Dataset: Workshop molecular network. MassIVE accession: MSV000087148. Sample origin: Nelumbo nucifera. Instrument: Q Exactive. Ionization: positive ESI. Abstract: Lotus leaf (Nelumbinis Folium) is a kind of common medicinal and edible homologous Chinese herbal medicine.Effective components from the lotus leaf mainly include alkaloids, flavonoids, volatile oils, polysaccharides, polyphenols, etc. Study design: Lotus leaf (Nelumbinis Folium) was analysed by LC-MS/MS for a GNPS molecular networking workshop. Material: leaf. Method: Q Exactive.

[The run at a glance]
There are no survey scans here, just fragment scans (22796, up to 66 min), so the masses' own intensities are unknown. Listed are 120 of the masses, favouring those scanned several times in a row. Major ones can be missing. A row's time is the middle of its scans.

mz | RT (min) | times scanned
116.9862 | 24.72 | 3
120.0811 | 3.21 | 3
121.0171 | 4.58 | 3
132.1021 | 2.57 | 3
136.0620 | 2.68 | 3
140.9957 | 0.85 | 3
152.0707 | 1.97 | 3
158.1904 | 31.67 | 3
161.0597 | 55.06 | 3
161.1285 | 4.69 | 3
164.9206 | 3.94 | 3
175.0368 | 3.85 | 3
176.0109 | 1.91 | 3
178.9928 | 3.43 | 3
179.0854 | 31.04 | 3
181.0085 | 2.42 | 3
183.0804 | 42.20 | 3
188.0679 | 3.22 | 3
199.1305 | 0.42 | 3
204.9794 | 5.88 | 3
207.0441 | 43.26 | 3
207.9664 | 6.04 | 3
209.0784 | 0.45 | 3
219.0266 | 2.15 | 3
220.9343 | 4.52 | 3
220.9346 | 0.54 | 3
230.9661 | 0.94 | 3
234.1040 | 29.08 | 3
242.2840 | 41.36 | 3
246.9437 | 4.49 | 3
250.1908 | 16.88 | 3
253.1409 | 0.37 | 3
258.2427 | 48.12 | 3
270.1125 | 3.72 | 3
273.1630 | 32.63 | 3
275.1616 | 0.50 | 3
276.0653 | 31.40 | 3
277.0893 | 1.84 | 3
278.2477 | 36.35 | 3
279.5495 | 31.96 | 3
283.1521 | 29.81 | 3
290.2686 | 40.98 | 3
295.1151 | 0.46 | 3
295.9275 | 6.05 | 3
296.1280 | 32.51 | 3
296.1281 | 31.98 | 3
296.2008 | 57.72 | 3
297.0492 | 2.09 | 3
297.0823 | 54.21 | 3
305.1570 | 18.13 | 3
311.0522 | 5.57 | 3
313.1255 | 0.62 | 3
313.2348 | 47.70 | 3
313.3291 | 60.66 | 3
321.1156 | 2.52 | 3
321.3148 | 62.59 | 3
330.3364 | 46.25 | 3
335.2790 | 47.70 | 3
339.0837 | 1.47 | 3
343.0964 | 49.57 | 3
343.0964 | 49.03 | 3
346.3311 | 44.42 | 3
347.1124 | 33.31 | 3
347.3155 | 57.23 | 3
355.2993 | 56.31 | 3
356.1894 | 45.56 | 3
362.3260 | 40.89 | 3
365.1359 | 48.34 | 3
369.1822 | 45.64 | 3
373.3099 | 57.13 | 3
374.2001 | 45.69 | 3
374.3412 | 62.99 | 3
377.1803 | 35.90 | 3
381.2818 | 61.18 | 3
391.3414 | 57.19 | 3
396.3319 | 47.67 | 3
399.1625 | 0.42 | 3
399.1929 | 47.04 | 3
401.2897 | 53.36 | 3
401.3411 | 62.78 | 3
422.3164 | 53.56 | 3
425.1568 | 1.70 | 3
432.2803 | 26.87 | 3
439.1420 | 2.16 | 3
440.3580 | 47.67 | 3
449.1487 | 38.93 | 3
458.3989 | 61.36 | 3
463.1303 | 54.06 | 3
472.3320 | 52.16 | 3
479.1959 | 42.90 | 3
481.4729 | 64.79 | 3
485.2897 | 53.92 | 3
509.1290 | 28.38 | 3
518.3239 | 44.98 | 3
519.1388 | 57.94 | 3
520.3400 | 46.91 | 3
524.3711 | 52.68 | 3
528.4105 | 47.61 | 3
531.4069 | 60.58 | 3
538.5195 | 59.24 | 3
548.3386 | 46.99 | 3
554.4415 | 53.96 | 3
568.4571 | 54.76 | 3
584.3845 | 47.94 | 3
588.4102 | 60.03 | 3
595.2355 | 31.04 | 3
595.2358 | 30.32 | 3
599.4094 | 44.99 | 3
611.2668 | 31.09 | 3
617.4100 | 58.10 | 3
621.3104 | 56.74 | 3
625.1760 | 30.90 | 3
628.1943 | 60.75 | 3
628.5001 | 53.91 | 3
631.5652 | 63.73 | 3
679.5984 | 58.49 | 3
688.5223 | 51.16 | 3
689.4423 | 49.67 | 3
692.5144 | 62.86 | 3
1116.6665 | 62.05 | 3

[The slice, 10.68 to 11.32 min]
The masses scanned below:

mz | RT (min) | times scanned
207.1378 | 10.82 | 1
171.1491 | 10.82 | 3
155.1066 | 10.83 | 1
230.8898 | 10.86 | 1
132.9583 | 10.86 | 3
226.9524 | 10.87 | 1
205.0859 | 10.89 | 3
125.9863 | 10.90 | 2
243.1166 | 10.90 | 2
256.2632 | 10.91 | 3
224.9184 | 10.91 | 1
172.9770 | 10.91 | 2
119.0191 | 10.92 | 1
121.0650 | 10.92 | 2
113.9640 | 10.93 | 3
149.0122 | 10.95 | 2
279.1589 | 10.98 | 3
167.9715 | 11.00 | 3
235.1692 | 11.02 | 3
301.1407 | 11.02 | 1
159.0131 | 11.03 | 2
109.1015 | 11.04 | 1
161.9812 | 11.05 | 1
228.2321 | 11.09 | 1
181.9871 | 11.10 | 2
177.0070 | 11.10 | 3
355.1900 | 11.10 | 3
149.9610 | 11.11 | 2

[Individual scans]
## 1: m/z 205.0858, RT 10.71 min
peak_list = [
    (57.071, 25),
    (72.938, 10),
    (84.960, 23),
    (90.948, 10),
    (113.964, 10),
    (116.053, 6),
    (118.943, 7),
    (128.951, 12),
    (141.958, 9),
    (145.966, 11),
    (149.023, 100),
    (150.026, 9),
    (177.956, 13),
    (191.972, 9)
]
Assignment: Ion formula C12H13O3+; adduct and structure open.
Structure candidates, most likely first:
  Monobutyl phthalate, CCCCOC(=O)c1ccccc1C(=O)O as [M+H-H2O]+ (25%)
  3-ethyl-2,3-dihydrofuro[2,3-h][1,4]benzodioxine, CCC1COc2c(ccc3occc23)O1 as [M+H]+ (3%)
  not listed (72%)
Fragment ions:
  57.071 C4H9+ (loss of C8H4O3)
  149.023 C8H5O3+ (loss of C4H8)

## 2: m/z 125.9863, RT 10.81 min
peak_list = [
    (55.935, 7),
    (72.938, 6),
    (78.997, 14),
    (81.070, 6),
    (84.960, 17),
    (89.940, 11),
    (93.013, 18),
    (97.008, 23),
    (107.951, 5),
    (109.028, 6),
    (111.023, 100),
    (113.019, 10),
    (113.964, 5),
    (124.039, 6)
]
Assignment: Reads as calcium adduct ion (CaC3H4NO2+).

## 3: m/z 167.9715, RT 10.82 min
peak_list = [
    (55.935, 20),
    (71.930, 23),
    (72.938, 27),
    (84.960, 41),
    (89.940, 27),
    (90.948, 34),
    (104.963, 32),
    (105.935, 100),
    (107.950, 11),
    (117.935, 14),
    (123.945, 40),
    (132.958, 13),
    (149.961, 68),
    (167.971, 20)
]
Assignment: Reads as inorganic or metal-containing ion.

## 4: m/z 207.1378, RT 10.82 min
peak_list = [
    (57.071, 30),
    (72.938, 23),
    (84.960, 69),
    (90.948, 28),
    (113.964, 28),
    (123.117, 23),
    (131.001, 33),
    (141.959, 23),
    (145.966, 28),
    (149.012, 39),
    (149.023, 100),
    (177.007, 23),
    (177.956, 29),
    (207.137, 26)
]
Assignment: Tentative composition C13H19O2+. This spectrum alone may not be enough to confirm it. Much of the strong signal is not assigned to this ion.

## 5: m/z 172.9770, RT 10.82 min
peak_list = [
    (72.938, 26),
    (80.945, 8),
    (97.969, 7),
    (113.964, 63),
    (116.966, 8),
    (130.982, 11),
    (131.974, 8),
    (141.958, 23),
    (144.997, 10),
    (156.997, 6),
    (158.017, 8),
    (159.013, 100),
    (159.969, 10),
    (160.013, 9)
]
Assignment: Reads as inorganic or metal-containing ion.

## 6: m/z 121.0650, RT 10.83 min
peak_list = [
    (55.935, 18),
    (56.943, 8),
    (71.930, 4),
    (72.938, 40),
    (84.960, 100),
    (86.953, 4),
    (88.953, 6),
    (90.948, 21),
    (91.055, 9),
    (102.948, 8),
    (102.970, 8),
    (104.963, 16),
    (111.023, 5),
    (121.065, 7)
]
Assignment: Tentative composition C8H9O+. This spectrum alone may not be enough to confirm it. Much of the strong signal is not assigned to this ion.

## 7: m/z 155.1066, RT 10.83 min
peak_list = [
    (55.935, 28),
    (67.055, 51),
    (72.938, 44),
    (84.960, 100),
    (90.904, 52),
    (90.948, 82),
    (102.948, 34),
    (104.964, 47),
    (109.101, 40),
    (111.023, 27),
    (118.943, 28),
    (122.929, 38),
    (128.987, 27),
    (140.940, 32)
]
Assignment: C9H15O2+; most likely C9H14O2 as [M+H]+. No structure assigned. Much of the strong signal is not assigned to this ion.

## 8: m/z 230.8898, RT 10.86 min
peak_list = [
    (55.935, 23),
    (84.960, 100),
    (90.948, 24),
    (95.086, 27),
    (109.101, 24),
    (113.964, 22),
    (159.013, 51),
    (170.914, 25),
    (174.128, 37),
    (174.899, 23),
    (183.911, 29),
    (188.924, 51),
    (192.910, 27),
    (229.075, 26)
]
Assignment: No confident formula. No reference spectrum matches.

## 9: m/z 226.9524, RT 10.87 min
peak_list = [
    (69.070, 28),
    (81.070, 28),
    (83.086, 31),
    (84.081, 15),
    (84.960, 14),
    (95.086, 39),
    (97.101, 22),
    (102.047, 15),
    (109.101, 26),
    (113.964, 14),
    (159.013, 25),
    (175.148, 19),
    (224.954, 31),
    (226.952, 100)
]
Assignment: No confident formula. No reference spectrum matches.

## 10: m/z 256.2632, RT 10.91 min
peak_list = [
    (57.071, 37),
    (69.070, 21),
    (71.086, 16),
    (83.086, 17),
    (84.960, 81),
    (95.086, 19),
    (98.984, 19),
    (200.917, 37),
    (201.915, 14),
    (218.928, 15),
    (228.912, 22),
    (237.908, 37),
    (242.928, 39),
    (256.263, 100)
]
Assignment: Tentative composition C16H34NO+. Much of the strong signal is not assigned to this ion.

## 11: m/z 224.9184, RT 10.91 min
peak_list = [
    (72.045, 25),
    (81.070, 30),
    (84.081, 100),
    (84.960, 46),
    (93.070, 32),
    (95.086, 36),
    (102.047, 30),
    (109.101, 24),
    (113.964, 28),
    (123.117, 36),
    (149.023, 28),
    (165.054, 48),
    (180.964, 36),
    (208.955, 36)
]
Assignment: No confident formula. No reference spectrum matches.

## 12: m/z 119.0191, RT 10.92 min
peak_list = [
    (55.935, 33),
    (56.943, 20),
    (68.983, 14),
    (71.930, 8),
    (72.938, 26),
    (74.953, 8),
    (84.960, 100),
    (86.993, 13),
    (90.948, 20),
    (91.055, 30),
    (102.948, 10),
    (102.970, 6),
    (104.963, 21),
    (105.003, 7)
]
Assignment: Reads as inorganic or metal-containing ion.

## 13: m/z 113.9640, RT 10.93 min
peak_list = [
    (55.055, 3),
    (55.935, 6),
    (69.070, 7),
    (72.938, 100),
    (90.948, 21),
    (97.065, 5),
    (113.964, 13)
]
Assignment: Reads as iron adduct ion (FeC2H4NO+).

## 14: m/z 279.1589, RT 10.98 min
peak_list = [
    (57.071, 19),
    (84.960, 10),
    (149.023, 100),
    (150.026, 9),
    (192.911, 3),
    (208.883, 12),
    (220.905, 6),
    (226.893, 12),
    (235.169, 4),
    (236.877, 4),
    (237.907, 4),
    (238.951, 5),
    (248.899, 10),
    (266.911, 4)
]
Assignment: C16H23O4+; most likely C16H22O4 as [M+H]+. No structure assigned. Likely class: Benzene and substituted derivatives.
Structure candidates for C16H22O4 [M+H]+, most likely first:
  Octyl hydrogen phthalate, CCCCCCCCOC(=O)c1ccccc1C(=O)O (16%)
  Diisobutyl phthalate, CC(C)COC(=O)c1ccccc1C(=O)OCC(C)C (9%)
  MEHP, CCCCC(CC)COC(=O)c1ccccc1C(=O)O (7%)
  Dibutyl phthalate, CCCCOC(=O)c1ccccc1C(=O)OCCCC (6%)
  not listed (62%)
Fragment ions:
  57.071 C4H9+
  149.023 C8H5O3+ (loss of C8H18O)

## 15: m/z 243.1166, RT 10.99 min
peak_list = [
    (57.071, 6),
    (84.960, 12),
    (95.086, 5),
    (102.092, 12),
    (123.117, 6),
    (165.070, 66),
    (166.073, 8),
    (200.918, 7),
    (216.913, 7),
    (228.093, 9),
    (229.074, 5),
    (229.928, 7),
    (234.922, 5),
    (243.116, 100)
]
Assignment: [M+H-H2O]+ of C19H16O; best candidate, uncertain: Triphenylmethanol, OC(c1ccccc1)(c1ccccc1)c1ccccc1.
Structure candidates, most likely first:
  Triphenylmethanol, OC(c1ccccc1)(c1ccccc1)c1ccccc1 as [M+H-H2O]+ (56%)
  9-phenyl-9H-fluorene, c1ccc(C2c3ccccc3-c3ccccc32)cc1 as [M+H]+ (3%)
  not listed (41%)
Fragment ions:
  165.070 C13H9+ (loss of C6H6)
  228.093 C18H12+•
  243.116 precursor

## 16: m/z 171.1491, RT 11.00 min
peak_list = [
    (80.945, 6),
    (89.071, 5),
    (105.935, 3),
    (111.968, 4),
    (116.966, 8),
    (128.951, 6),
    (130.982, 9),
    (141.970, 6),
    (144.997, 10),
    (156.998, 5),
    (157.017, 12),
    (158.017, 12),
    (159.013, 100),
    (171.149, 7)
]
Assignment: Tentative composition C9H19N2O+. This spectrum alone may not be enough to confirm it. Much of the strong signal is not assigned to this ion.

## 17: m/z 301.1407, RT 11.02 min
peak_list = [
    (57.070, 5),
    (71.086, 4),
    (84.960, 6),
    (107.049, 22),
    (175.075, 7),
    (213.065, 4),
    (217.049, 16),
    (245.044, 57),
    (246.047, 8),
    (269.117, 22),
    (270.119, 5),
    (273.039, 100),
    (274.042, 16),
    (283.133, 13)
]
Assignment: Ion formula C16H22NaO4+; adduct and structure open. This ion alone may not settle the call.

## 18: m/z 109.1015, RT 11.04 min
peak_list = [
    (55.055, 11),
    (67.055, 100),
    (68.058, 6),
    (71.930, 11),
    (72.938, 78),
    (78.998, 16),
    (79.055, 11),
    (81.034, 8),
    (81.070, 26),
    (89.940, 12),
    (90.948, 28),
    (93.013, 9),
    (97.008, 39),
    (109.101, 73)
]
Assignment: Tentative composition C8H13+.

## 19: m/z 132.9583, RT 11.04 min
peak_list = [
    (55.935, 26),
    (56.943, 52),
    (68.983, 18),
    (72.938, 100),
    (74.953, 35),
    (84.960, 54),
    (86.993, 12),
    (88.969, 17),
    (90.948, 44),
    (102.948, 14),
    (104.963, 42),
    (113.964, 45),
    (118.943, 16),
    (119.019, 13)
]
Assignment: Reads as inorganic or metal-containing ion.

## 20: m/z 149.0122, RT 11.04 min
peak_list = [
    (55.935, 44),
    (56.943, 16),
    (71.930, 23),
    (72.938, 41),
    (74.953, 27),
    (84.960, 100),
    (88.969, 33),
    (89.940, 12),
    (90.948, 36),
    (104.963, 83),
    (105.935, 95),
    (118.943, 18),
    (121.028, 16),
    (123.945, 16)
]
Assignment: Reads as inorganic or metal-containing ion.

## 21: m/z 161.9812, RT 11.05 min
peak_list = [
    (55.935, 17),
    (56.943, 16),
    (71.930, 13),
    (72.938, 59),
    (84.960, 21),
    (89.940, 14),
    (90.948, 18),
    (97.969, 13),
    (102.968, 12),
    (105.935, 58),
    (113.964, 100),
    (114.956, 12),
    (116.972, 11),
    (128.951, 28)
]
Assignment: Reads as inorganic or metal-containing ion.

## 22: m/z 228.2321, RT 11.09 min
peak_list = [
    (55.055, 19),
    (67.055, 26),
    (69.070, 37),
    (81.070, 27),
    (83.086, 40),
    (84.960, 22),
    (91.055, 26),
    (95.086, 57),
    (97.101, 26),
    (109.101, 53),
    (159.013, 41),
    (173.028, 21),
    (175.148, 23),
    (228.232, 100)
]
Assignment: Tentative composition C14H30NO+.
Fragment ions:
  55.055 C4H7+ (loss of C10H23NO)
  67.055 C5H7+
  69.070 C5H9+ (loss of C9H21NO)
  81.070 C6H9+
  83.086 C6H11+ (loss of C8H19NO)
  95.086 C7H11+
  97.101 C7H13+ (loss of C7H17NO)
  109.101 C8H13+
  228.232 precursor

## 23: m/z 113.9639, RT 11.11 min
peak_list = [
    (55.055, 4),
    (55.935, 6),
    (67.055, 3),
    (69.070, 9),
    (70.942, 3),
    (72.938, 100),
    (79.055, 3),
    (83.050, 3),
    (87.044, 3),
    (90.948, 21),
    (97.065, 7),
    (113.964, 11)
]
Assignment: Reads as iron adduct ion (FeC2H4NO+).

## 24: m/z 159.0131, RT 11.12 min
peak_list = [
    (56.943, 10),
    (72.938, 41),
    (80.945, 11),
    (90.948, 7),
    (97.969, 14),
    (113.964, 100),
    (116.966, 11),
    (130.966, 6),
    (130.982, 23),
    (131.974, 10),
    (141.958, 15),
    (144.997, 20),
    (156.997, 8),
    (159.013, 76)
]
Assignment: Reads as inorganic or metal-containing ion.

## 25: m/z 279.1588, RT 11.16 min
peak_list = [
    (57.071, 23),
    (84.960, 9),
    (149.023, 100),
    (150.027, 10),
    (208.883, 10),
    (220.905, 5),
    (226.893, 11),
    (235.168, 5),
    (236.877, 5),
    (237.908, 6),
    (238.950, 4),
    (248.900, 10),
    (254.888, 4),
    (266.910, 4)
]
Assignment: C16H23O4+; most likely C16H22O4 as [M+H]+. No structure assigned. Likely class: Benzene and substituted derivatives.
Structure candidates for C16H22O4 [M+H]+, most likely first:
  Octyl hydrogen phthalate, CCCCCCCCOC(=O)c1ccccc1C(=O)O (11%)
  Diisobutyl phthalate, CC(C)COC(=O)c1ccccc1C(=O)OCC(C)C (7%)
  Dibutyl phthalate, CCCCOC(=O)c1ccccc1C(=O)OCCCC (5%)
  not listed (77%)
Fragment ions:
  57.071 C4H9+
  149.023 C8H5O3+ (loss of C8H18O)

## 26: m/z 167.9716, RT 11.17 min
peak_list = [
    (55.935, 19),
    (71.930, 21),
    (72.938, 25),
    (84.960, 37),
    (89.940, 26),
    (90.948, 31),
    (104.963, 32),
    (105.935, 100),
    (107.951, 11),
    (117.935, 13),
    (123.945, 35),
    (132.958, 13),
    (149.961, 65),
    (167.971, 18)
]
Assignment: Reads as inorganic or metal-containing ion.

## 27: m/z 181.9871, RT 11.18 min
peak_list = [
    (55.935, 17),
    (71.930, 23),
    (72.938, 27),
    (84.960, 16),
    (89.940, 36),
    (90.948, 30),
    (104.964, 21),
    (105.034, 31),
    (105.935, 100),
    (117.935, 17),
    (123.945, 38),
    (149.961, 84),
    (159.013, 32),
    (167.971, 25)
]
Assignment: Reads as inorganic or metal-containing ion.

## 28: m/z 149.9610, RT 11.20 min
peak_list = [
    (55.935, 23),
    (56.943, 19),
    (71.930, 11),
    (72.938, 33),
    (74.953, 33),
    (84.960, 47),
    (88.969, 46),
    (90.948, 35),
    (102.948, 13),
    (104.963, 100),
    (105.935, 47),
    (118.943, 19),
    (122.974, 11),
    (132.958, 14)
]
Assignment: Reads as inorganic or metal-containing ion.

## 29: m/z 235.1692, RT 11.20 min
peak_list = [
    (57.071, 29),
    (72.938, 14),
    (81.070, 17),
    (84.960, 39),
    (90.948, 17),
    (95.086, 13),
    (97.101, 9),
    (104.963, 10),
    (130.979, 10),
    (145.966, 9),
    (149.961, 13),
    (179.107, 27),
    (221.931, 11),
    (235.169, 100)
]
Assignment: Ion formula C15H23O2+; adduct and structure open.

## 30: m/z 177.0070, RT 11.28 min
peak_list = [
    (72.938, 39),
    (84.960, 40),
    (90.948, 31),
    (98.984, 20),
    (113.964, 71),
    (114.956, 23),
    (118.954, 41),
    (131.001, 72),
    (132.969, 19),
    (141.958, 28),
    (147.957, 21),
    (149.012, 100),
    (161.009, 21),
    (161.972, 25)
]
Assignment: Reads as inorganic or metal-containing ion.

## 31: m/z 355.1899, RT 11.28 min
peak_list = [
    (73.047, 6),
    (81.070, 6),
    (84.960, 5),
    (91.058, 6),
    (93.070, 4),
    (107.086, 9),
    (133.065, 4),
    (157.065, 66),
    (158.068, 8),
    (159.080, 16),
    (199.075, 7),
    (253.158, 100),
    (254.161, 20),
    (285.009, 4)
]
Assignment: C22H27O4+; most likely C22H26O4 as [M+H]+. No structure assigned. Likely class: Steroids and steroid derivatives.
Structure candidates for C22H26O4 [M+H]+, most likely first:
  CC(=O)Oc1ccc2c(c1)CCC1C2=CCC2(C)C(OC(C)=O)CCC12 (37%)
  not listed (63%)
Fragment ions:
  81.070 C6H9+
  93.070 C7H9+
  107.086 C8H11+
  133.065 C9H9O+
  157.065 C11H9O+ (loss of C11H18O3)
  159.080 C11H11O+ (loss of C11H16O3)
  199.075 C13H11O2+ (loss of C9H16O2)
  253.158 C18H21O+ (loss of C4H6O3)

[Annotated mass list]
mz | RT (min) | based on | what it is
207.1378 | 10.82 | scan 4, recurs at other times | tentatively C13H19O2+ (the spectrum may be mixed) (perhaps background, or a peak's tail)
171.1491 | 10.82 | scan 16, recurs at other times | tentatively C9H19N2O+ (the spectrum may be mixed) (perhaps background, or a peak's tail)
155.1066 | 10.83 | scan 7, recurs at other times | probably C9H14O2 [M+H]+ (the spectrum may be mixed) (perhaps background, or a peak's tail)
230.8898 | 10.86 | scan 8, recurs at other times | unlabelled (perhaps background, or a peak's tail)
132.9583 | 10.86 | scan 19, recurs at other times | probably an inorganic or metal-containing ion (perhaps background, or a peak's tail)
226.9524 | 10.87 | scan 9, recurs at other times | unlabelled (perhaps background, or a peak's tail)
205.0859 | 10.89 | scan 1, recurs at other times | C12H13O3+ (perhaps background, or a peak's tail)
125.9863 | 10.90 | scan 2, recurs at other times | probably a calcium adduct ion (perhaps background, or a peak's tail)
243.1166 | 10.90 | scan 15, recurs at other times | tentatively Triphenylmethanol, C19H16O [M+H-H2O]+ (perhaps background, or a peak's tail)
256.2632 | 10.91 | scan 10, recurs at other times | tentatively C16H34NO+ (the spectrum may be mixed) (perhaps background, or a peak's tail)
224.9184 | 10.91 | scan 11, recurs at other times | unlabelled (perhaps background, or a peak's tail)
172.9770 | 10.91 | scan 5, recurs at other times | probably an inorganic or metal-containing ion (perhaps background, or a peak's tail)
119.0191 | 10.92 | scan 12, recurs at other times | probably an inorganic or metal-containing ion (perhaps background, or a peak's tail)
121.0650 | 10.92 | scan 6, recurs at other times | tentatively C8H9O+ (the spectrum may be mixed) (perhaps background, or a peak's tail)
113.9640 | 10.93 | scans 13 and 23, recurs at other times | probably an iron adduct ion (perhaps background, or a peak's tail)
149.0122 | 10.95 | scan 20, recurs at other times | probably an inorganic or metal-containing ion (perhaps background, or a peak's tail)
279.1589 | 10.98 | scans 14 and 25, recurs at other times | probably C16H22O4 [M+H]+ (perhaps background, or a peak's tail)
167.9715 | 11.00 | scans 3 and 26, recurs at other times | probably an inorganic or metal-containing ion (perhaps background, or a peak's tail)
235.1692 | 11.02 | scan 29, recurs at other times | probably C15H23O2+ (perhaps background, or a peak's tail)
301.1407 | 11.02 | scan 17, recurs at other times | probably C16H22NaO4+ (perhaps background, or a peak's tail)
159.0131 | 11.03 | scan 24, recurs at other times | probably an inorganic or metal-containing ion (perhaps background, or a peak's tail)
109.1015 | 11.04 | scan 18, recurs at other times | tentatively C8H13+ (perhaps background, or a peak's tail)
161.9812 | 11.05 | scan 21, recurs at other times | probably an inorganic or metal-containing ion (perhaps background, or a peak's tail)
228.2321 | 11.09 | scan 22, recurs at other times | tentatively C14H30NO+ (perhaps background, or a peak's tail)
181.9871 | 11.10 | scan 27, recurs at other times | probably an inorganic or metal-containing ion (perhaps background, or a peak's tail)
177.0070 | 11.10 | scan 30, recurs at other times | probably an inorganic or metal-containing ion (perhaps background, or a peak's tail)
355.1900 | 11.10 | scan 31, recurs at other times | probably C22H26O4 [M+H]+ (perhaps background, or a peak's tail)
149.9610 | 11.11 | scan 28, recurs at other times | probably an inorganic or metal-containing ion (perhaps background, or a peak's tail)